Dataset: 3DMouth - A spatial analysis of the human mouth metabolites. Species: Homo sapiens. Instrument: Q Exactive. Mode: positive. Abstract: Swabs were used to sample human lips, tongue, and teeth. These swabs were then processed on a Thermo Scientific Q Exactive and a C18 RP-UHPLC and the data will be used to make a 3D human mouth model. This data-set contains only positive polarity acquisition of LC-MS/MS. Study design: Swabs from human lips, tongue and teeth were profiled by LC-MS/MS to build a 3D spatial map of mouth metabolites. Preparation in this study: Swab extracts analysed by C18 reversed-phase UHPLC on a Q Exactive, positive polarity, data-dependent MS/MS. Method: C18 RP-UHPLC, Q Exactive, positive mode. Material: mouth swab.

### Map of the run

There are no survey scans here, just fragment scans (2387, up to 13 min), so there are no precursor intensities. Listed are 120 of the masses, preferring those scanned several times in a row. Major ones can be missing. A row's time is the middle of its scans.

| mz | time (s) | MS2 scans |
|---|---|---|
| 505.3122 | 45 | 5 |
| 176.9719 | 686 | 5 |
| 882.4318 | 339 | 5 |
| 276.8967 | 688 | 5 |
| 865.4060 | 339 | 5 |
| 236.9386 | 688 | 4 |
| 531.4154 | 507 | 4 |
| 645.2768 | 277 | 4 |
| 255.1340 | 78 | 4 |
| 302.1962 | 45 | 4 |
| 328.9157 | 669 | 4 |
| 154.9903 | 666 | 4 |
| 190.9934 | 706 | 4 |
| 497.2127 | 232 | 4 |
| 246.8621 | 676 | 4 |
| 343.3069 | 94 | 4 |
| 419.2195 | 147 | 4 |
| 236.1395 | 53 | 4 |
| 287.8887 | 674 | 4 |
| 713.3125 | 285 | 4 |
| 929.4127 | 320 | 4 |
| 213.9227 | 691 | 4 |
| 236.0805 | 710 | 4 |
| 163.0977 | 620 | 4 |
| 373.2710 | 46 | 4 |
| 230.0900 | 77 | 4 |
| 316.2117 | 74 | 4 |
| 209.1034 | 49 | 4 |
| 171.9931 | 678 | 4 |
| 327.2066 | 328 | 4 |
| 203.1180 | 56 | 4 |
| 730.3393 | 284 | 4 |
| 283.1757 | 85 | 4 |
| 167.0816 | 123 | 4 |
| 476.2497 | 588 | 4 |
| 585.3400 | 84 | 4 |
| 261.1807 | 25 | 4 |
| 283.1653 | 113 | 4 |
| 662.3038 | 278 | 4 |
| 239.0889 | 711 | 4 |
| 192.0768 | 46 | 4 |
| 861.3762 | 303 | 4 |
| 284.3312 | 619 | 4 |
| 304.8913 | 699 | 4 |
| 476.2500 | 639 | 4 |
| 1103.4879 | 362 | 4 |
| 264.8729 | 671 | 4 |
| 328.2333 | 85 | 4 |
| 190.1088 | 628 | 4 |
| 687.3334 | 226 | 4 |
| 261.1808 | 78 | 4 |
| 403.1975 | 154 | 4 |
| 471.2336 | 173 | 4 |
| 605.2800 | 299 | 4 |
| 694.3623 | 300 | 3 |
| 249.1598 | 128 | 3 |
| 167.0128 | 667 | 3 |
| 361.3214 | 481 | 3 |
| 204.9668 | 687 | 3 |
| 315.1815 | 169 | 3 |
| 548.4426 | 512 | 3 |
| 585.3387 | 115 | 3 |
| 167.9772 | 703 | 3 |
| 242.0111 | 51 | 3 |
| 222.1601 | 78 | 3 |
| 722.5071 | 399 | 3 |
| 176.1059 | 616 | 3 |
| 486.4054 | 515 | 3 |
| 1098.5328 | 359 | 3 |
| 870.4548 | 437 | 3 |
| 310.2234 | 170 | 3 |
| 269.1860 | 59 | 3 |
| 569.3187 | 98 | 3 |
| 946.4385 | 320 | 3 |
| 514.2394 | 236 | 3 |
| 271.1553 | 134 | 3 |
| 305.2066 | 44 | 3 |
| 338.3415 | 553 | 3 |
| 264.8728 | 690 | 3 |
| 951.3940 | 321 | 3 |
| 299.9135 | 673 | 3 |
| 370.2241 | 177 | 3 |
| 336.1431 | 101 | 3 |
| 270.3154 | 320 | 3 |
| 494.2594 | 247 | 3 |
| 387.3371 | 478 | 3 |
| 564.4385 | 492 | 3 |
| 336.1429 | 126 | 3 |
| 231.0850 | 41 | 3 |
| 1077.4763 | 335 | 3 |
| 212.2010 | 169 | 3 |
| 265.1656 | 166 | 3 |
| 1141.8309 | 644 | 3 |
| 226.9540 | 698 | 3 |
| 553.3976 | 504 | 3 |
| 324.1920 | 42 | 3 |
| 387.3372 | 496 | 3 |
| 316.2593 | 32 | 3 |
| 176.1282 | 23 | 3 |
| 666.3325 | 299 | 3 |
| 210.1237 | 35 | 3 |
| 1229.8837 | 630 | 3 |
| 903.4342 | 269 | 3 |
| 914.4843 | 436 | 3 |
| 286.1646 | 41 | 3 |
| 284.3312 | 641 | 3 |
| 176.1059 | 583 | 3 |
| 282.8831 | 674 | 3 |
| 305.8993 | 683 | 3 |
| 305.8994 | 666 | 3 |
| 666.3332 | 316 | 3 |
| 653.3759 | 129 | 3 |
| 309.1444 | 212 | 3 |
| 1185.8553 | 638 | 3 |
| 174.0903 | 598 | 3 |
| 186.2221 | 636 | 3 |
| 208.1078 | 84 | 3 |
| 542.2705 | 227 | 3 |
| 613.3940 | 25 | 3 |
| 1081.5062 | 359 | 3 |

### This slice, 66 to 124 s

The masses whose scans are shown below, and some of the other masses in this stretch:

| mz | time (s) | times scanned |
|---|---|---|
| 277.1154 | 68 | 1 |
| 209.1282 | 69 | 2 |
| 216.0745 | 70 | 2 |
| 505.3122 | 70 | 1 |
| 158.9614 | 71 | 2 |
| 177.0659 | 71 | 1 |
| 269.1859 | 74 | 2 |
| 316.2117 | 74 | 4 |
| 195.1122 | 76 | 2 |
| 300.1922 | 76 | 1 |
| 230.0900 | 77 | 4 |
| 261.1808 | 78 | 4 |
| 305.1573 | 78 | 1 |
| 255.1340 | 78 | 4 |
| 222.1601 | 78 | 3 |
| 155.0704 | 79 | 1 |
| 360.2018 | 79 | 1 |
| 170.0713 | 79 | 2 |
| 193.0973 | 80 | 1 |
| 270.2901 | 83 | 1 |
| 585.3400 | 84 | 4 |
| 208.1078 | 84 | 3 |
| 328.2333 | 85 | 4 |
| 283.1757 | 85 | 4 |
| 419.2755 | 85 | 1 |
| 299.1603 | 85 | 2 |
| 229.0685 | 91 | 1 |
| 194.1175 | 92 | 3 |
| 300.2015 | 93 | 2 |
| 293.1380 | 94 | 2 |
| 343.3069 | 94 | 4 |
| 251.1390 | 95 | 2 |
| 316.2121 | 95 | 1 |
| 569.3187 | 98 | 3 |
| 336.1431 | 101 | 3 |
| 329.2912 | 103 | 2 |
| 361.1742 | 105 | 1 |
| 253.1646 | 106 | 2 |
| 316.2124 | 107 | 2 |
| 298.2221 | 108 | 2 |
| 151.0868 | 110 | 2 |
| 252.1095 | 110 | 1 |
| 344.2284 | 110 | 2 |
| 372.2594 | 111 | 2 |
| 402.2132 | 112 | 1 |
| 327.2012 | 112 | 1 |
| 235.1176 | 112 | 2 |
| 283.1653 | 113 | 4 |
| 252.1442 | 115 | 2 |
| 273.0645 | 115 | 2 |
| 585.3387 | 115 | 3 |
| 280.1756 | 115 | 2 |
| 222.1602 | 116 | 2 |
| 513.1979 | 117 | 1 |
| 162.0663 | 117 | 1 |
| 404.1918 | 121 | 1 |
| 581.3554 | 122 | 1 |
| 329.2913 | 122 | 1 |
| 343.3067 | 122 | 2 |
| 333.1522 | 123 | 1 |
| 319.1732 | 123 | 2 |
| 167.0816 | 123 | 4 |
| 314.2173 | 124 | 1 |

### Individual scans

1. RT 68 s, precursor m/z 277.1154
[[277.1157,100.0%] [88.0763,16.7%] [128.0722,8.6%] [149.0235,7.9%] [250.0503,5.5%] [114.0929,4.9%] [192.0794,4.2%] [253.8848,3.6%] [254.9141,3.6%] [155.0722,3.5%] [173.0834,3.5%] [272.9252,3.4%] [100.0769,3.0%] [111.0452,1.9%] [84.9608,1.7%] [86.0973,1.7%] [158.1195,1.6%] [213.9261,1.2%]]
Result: The ion is C12H18N2NaO4+. Another ion of the same compound would help confirm this. Estimated probability 0.93.

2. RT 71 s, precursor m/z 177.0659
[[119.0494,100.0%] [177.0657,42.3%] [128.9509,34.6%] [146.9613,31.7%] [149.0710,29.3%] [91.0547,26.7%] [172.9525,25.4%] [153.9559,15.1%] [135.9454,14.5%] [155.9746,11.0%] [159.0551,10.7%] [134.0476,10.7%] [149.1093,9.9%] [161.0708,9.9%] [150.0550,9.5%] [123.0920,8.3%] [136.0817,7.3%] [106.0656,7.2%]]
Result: Peaks explained: 159.0551 C9H7N2O+, 150.0550 C8H8NO2+, 149.0710 C8H9N2O+, 119.0494 C8H7O+, 106.0656 C7H8N+, 91.0547 C7H7+. Ion C9H9N2O2+, likely [M+H]+ of C9H8N2O2; structure open. Estimated probability 0.82.

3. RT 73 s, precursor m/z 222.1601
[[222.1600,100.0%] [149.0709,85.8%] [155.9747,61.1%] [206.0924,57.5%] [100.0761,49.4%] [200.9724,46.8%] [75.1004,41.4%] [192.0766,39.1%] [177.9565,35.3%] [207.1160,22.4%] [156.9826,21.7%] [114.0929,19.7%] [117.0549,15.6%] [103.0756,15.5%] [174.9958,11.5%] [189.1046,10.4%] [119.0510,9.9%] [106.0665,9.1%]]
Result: Fragment formulas: 149.0709 C8H9N2O+, 119.0510 C8H7O+, 114.0929 C6H12NO+, 100.0761 C5H10NO+. Ion C12H20N3O+, likely [M+H]+ of C12H19N3O; structure open. Much of the strong signal is not assigned to this ion.

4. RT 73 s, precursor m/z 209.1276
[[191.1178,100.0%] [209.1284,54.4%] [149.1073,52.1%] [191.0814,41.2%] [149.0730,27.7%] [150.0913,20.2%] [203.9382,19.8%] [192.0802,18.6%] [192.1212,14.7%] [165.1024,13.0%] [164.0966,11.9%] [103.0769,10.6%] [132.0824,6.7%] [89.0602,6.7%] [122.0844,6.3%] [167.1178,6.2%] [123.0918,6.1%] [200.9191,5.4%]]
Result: Fragment formulas: 191.1178 C11H15N2O+, 150.0913 C9H12NO+, 149.1073 C9H13N2+. Best ion formula, uncertain: C11H17N2O2+. Estimated probability 0.59.

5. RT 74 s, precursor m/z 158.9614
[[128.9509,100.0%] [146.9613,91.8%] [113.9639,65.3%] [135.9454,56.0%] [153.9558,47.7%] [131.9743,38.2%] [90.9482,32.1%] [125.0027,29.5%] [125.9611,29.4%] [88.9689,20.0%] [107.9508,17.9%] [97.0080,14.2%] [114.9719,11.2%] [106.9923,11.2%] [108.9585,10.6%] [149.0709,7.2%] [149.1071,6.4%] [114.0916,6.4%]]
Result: Reads as salt cluster ion. Estimated probability 0.80.

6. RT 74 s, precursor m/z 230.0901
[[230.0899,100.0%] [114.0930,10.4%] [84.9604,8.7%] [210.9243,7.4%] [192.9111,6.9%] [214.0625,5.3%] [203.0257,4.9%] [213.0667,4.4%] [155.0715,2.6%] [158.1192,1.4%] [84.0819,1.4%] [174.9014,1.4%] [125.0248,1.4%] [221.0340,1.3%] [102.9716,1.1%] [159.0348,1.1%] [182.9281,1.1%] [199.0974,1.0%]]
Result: The ion is C10H13N3NaO2+. Another ion of the same compound would help confirm this.

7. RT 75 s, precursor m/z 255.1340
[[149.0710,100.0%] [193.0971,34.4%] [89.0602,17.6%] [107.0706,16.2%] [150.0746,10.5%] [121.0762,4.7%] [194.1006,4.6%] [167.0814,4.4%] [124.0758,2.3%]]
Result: Peaks explained: 193.0971 C10H13N2O2+, 149.0710 C8H9N2O+, 107.0706 C4H11O3+, 89.0602 C4H9O2+. [M+H]+ of C12H18N2O4; a weak lead is Cc1ccc(NC(=O)OCCOCCO)cc1N or something close to it. Estimated probability 0.51. Class: Benzene and substituted derivatives.
Chance of each structure for C12H18N2O4 [M+H]+: Cc1ccc(NC(=O)OCCOCCO)cc1N, p=0.39 | Cc1ccc(N)cc1NC(=O)OCCOCCO, p=0.21 | Cc1c(N)cccc1NC(=O)OCCOCCO, p=0.15 | none of these, p=0.25

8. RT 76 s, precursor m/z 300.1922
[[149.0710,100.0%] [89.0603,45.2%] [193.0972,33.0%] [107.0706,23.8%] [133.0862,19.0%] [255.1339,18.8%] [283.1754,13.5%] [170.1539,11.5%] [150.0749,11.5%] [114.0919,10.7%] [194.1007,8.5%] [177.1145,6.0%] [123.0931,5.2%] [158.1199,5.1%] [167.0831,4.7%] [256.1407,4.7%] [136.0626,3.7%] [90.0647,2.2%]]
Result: Fragments: 255.1339 C12H19N2O4+, 170.1539 C10H20NO+, 149.0710 C8H9N2O+, 107.0706 C4H11O3+. Ion C14H26N3O4+, likely [M+NH4]+ of C14H22N2O4; structure open. Estimated probability 0.72.

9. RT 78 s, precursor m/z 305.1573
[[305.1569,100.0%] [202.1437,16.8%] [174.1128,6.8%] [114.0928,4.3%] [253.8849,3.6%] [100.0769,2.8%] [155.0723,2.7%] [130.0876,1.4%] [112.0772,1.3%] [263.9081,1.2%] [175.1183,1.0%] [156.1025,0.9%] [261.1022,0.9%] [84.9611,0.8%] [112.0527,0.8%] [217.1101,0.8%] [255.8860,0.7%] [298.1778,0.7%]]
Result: Best ion formula, uncertain: C12H26NaO7+. This scan alone may not settle the call.

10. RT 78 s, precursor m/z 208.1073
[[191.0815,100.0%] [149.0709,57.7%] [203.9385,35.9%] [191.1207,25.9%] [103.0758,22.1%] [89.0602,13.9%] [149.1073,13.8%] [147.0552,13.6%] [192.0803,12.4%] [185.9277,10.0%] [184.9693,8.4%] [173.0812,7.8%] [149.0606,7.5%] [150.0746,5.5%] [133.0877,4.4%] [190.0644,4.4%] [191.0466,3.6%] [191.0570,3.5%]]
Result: Peaks explained: 191.0815 C10H11N2O2+, 149.1073 C9H13N2+, 149.0709 C8H9N2O+, 103.0758 C5H11O2+. Best ion formula, uncertain: C10H14N3O2+. Estimated probability 0.89.

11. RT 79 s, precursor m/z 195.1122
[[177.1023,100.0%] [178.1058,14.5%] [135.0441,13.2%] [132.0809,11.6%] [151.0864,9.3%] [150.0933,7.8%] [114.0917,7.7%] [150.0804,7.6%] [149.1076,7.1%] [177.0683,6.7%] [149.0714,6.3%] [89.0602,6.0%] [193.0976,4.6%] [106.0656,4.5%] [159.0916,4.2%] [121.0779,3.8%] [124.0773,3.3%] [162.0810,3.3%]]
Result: Best ion formula, uncertain: C10H15N2O2+. Another ion of the same compound would help confirm this. Estimated probability 0.87.

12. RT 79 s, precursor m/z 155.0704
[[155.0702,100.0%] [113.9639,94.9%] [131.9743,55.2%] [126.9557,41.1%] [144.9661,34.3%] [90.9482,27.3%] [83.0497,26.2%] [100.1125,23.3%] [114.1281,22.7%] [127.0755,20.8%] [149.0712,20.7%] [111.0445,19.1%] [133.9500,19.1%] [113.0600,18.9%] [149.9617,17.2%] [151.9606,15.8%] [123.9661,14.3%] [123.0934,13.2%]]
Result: Peaks explained: 127.0755 C7H11O2+, 83.0497 C5H7O+. Best ion formula, uncertain: C8H11O3+. Possibly formed in the source. Much of the strong signal is not assigned to this ion.

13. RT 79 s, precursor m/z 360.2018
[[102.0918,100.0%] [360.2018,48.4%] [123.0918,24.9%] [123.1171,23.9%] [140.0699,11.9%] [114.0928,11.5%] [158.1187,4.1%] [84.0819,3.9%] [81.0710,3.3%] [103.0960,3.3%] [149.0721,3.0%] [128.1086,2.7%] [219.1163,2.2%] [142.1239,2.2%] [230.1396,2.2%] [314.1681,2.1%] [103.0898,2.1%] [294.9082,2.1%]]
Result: Best ion formula, uncertain: C17H30NO7+. This scan alone may not settle the call. Estimated probability 0.83.

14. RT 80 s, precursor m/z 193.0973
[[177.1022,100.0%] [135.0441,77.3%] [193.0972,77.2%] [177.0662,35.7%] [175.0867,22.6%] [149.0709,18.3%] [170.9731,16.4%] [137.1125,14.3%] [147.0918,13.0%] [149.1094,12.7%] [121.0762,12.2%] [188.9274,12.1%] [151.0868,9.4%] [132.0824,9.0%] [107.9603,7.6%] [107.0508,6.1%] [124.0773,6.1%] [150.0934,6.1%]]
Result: Fragments: 177.0662 C9H9N2O2+, 175.0867 C10H11N2O+, 149.0709 C8H9N2O+, 147.0918 C9H11N2+, 135.0441 C8H7O2+, 121.0762 C7H9N2+. The ion is C10H13N2O2+. Estimated probability 0.97.

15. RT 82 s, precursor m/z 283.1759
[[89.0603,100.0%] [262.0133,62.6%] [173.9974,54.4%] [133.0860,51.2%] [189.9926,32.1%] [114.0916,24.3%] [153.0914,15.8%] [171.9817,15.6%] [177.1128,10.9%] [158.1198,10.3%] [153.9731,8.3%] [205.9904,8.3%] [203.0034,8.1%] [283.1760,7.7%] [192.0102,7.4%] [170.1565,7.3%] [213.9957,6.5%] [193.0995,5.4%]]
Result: Assigned product ions: 133.0860 C6H13O3+, 89.0603 C4H9O2+. [M+H]+ of C12H26O7; a weak lead is Hexaethylene glycol, OCCOCCOCCOCCOCCOCCO or something close to it. Much of the strong signal is not assigned to this ion.

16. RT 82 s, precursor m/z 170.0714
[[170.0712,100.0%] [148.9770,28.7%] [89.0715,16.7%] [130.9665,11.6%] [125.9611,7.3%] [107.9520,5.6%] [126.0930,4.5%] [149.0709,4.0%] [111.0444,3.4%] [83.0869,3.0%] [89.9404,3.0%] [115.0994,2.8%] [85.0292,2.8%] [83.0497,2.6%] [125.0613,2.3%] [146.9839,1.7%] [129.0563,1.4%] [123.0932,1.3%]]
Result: Low-mass fragments fit 125.0613 C7H9O2+, 89.0715 C3H9N2O+.

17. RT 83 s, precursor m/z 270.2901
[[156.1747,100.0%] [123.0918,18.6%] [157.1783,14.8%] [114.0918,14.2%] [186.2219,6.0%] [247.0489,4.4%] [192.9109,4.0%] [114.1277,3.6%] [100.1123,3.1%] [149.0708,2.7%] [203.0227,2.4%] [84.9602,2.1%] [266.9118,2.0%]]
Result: Peaks explained: 186.2219 C12H28N+, 156.1747 C10H22N+. Best ion formula, uncertain: C16H36N3+. Estimated probability 0.61.

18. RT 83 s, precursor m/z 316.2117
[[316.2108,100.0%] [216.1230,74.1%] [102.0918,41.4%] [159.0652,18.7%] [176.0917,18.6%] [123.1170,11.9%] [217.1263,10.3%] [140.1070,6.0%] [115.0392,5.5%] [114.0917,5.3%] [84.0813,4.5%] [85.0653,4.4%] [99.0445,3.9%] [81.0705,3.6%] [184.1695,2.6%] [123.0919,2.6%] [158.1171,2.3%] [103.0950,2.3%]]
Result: Tentatively COC(=O)CCC(=O)OCCN1C(C)(C)CC(O)CC1(C)C (C16H29NO5, [M+H]+). Estimated probability 0.63.
Chance of each structure for C16H29NO5 [M+H]+: COC(=O)CCC(=O)OCCN1C(C)(C)CC(O)CC1(C)C, p=0.63 | C=C(CC(=O)OC)OOCCN1C(C)(C)CC(O)CC1(C)C, p=0.06 | COC(=O)CCC(=O)OCCN1C(C)(C)CCC(O)C1(C)C, p=0.03 | none of these, p=0.28

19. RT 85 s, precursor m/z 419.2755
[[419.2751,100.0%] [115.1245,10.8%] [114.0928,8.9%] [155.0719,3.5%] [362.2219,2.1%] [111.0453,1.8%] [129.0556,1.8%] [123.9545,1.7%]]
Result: Candidate ion formulas, none certain: C20H39N2O7+ 0.18. Low-mass fragments fit 115.1245 C6H15N2+, 114.0928 C6H12NO+.

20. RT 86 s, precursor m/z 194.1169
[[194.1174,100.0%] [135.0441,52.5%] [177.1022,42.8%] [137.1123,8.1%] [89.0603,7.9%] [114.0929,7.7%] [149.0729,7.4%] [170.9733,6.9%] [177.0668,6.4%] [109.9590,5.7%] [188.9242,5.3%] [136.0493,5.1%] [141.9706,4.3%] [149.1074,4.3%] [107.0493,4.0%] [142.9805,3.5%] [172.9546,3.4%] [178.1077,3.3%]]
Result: Fragments: 135.0441 C8H7O2+, 114.0929 C6H12NO+, 107.0493 C7H7O+. The ion is C11H16NO2+.

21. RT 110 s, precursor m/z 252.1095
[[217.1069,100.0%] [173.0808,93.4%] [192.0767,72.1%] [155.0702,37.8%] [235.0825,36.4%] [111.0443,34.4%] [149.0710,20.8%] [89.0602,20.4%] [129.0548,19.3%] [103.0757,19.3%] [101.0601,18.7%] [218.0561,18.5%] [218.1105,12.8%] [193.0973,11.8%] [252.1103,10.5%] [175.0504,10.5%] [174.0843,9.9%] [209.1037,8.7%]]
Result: Peaks explained: 235.0825 C10H11N4O3+, 192.0767 C9H10N3O2+, 149.0710 C8H9N2O+, 111.0443 C6H7O2+. Ion C10H14N5O3+, likely [M+H]+ of C10H13N5O3; structure open. Estimated probability 0.96. Class: Benzene and substituted derivatives.

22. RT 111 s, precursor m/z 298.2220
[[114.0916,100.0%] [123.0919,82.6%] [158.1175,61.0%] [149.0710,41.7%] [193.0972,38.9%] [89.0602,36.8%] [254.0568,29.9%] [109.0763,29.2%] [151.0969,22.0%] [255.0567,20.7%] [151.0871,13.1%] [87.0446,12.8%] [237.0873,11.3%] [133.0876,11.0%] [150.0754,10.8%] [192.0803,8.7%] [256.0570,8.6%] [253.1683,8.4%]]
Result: Best ion formula, uncertain: C13H32NO6+. This scan alone may not settle the call. Much of the strong signal is not assigned to this ion.

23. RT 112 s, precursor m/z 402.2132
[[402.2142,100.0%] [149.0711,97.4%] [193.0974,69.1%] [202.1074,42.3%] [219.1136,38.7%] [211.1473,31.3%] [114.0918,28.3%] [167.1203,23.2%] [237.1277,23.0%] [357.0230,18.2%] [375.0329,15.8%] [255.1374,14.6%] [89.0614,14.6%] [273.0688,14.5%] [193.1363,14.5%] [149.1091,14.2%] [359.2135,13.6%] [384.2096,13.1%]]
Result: The ion is C19H32NO8+. This scan alone may not settle the call. Much of the strong signal is not assigned to this ion.

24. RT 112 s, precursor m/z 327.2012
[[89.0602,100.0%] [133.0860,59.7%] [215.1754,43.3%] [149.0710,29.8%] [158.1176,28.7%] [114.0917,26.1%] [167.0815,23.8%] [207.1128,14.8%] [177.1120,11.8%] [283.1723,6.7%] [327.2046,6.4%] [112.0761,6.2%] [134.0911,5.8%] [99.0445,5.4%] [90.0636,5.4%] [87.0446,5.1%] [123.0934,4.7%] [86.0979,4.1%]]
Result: Assigned ions: 133.0860 C6H13O3+, 89.0602 C4H9O2+. [M+H]+ of C14H30O8; a weak lead is heptaethylene glycol, OCCOCCOCCOCCOCCOCCOCCO or something close to it. Estimated probability 0.61.
Chance of each structure for C14H30O8 [M+H]+: heptaethylene glycol, OCCOCCOCCOCCOCCOCCOCCO, p=0.41 | none of these, p=0.59

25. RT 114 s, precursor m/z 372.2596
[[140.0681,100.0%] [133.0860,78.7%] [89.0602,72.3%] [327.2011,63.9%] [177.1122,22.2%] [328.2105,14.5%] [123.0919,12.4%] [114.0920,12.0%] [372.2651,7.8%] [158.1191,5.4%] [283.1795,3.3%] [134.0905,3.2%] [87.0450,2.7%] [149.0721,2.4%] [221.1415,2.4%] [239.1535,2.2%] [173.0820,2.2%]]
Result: Ion C16H38NO8+, likely [M+NH4]+ of C16H34O8; structure open. This scan alone may not settle the call. Estimated probability 0.88.
Chance of each structure for C16H34O8 [M+NH4]+: CCOCCOCCOCCOCCOCCOCCOCCO, p=0.16 | none of these, p=0.84

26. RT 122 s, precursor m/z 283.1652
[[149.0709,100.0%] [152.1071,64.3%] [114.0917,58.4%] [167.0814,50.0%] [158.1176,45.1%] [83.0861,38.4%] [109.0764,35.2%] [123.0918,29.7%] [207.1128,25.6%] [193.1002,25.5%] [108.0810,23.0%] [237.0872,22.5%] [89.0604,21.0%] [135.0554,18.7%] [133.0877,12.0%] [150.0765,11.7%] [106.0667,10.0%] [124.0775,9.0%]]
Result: Assigned ions: 167.0814 C8H11N2O2+, 158.1176 C8H16NO2+, 152.1071 C9H14NO+, 149.0709 C8H9N2O+, 114.0917 C6H12NO+, 83.0861 C6H11+. Best ion formula, uncertain: C14H23N2O4+. Estimated probability 0.63.

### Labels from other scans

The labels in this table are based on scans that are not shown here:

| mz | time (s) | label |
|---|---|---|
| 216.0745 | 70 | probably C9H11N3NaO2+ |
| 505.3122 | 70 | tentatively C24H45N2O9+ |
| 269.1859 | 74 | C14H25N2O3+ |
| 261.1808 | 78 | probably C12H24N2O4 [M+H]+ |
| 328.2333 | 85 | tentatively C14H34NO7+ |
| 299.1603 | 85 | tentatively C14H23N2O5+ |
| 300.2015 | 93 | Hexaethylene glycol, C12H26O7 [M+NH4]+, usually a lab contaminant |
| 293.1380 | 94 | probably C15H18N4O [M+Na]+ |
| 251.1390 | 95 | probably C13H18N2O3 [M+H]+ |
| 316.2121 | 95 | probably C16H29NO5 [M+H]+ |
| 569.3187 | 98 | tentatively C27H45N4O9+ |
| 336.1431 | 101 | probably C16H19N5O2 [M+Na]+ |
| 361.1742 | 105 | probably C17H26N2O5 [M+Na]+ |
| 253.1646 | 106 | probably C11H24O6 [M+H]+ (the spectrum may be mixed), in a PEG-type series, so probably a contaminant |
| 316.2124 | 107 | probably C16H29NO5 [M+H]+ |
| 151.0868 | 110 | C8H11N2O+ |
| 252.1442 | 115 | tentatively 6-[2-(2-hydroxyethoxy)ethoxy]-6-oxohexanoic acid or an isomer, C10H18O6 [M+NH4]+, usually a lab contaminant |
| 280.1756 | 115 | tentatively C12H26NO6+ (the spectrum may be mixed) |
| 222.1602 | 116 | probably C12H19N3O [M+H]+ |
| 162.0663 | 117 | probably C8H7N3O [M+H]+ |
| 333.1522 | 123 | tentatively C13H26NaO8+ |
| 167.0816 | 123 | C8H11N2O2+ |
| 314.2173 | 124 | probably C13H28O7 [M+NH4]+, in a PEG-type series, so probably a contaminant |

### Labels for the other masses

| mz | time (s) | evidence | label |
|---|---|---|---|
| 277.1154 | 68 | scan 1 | probably C12H18N2NaO4+ |
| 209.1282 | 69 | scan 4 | tentatively C11H17N2O2+ |
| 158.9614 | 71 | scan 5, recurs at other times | probably a salt cluster ion (perhaps background, or a peak's tail) |
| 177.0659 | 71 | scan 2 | probably C9H8N2O2 [M+H]+ |
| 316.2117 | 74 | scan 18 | tentatively COC(=O)CCC(=O)OCCN1C(C)(C)CC(O)CC1(C)C, C16H29NO5 [M+H]+, usually a lab contaminant |
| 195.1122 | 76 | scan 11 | tentatively C10H15N2O2+ |
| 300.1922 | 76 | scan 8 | probably C14H22N2O4 [M+NH4]+ |
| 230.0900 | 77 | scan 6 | probably C10H13N3NaO2+ |
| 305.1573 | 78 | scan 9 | tentatively C12H26NaO7+ |
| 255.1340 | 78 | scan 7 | tentatively Cc1ccc(NC(=O)OCCOCCO)cc1N or an isomer, C12H18N2O4 [M+H]+ |
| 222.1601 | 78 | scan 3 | probably C12H19N3O [M+H]+ (the spectrum may be mixed) |
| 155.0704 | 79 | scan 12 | tentatively C8H11O3+ (the spectrum may be mixed) |
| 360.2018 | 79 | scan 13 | tentatively C17H30NO7+ |
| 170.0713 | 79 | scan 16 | unknown |
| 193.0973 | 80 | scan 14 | C10H13N2O2+ |
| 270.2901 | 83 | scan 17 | tentatively C16H36N3+ |
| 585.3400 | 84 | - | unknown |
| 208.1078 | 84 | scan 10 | tentatively C10H14N3O2+ |
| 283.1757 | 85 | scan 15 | tentatively Hexaethylene glycol or an isomer, C12H26O7 [M+H]+ (the spectrum may be mixed), usually a lab contaminant |
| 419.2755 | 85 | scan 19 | unknown |
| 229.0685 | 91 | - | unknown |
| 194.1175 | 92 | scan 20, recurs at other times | probably C11H16NO2+ (perhaps background, or a peak's tail) |
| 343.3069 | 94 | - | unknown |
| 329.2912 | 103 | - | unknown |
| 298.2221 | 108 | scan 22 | tentatively C13H32NO6+ (the spectrum may be mixed), in a PEG-type series, so probably a contaminant |
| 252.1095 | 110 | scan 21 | probably C10H13N5O3 [M+H]+ |
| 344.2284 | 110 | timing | probably [M+NH4]+ of the molecule that gives 327.2012 (tentatively heptaethylene glycol or an isomer), usually a lab contaminant |
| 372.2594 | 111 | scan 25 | probably C16H34O8 [M+NH4]+ |
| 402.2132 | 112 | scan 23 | probably C19H32NO8+ (the spectrum may be mixed) |
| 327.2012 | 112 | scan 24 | tentatively heptaethylene glycol or an isomer, C14H30O8 [M+H]+, usually a lab contaminant |
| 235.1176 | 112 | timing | probably [M+H]+ of the molecule that gives 252.1442 (C10H18O6), usually a lab contaminant |
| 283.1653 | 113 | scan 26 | tentatively C14H23N2O4+ |
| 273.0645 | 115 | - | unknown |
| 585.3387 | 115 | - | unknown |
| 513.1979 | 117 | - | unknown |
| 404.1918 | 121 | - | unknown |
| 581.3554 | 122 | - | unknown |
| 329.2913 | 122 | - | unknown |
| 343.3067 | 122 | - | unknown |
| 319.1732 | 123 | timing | probably [M+Na]+ of the molecule that gives 314.2173 (C13H28O7), in a PEG-type series, so probably a contaminant |

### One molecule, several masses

- At 112 s, 2 masses probably come from one molecule, tentatively heptaethylene glycol or an isomer (C14H30O8), usually a lab contaminant: 327.2012 [M+H]+ and 344.2284 [M+NH4]+.
- At 115 s, 2 masses probably come from one molecule, tentatively 6-[2-(2-hydroxyethoxy)ethoxy]-6-oxohexanoic acid or an isomer (C10H18O6), usually a lab contaminant: 252.1442 [M+NH4]+ and 235.1176 [M+H]+.
- At 124 s, 2 masses probably come from one molecule, C13H28O7, in a PEG-type series, so probably a contaminant: 314.2173 [M+NH4]+ and 319.1732 [M+Na]+.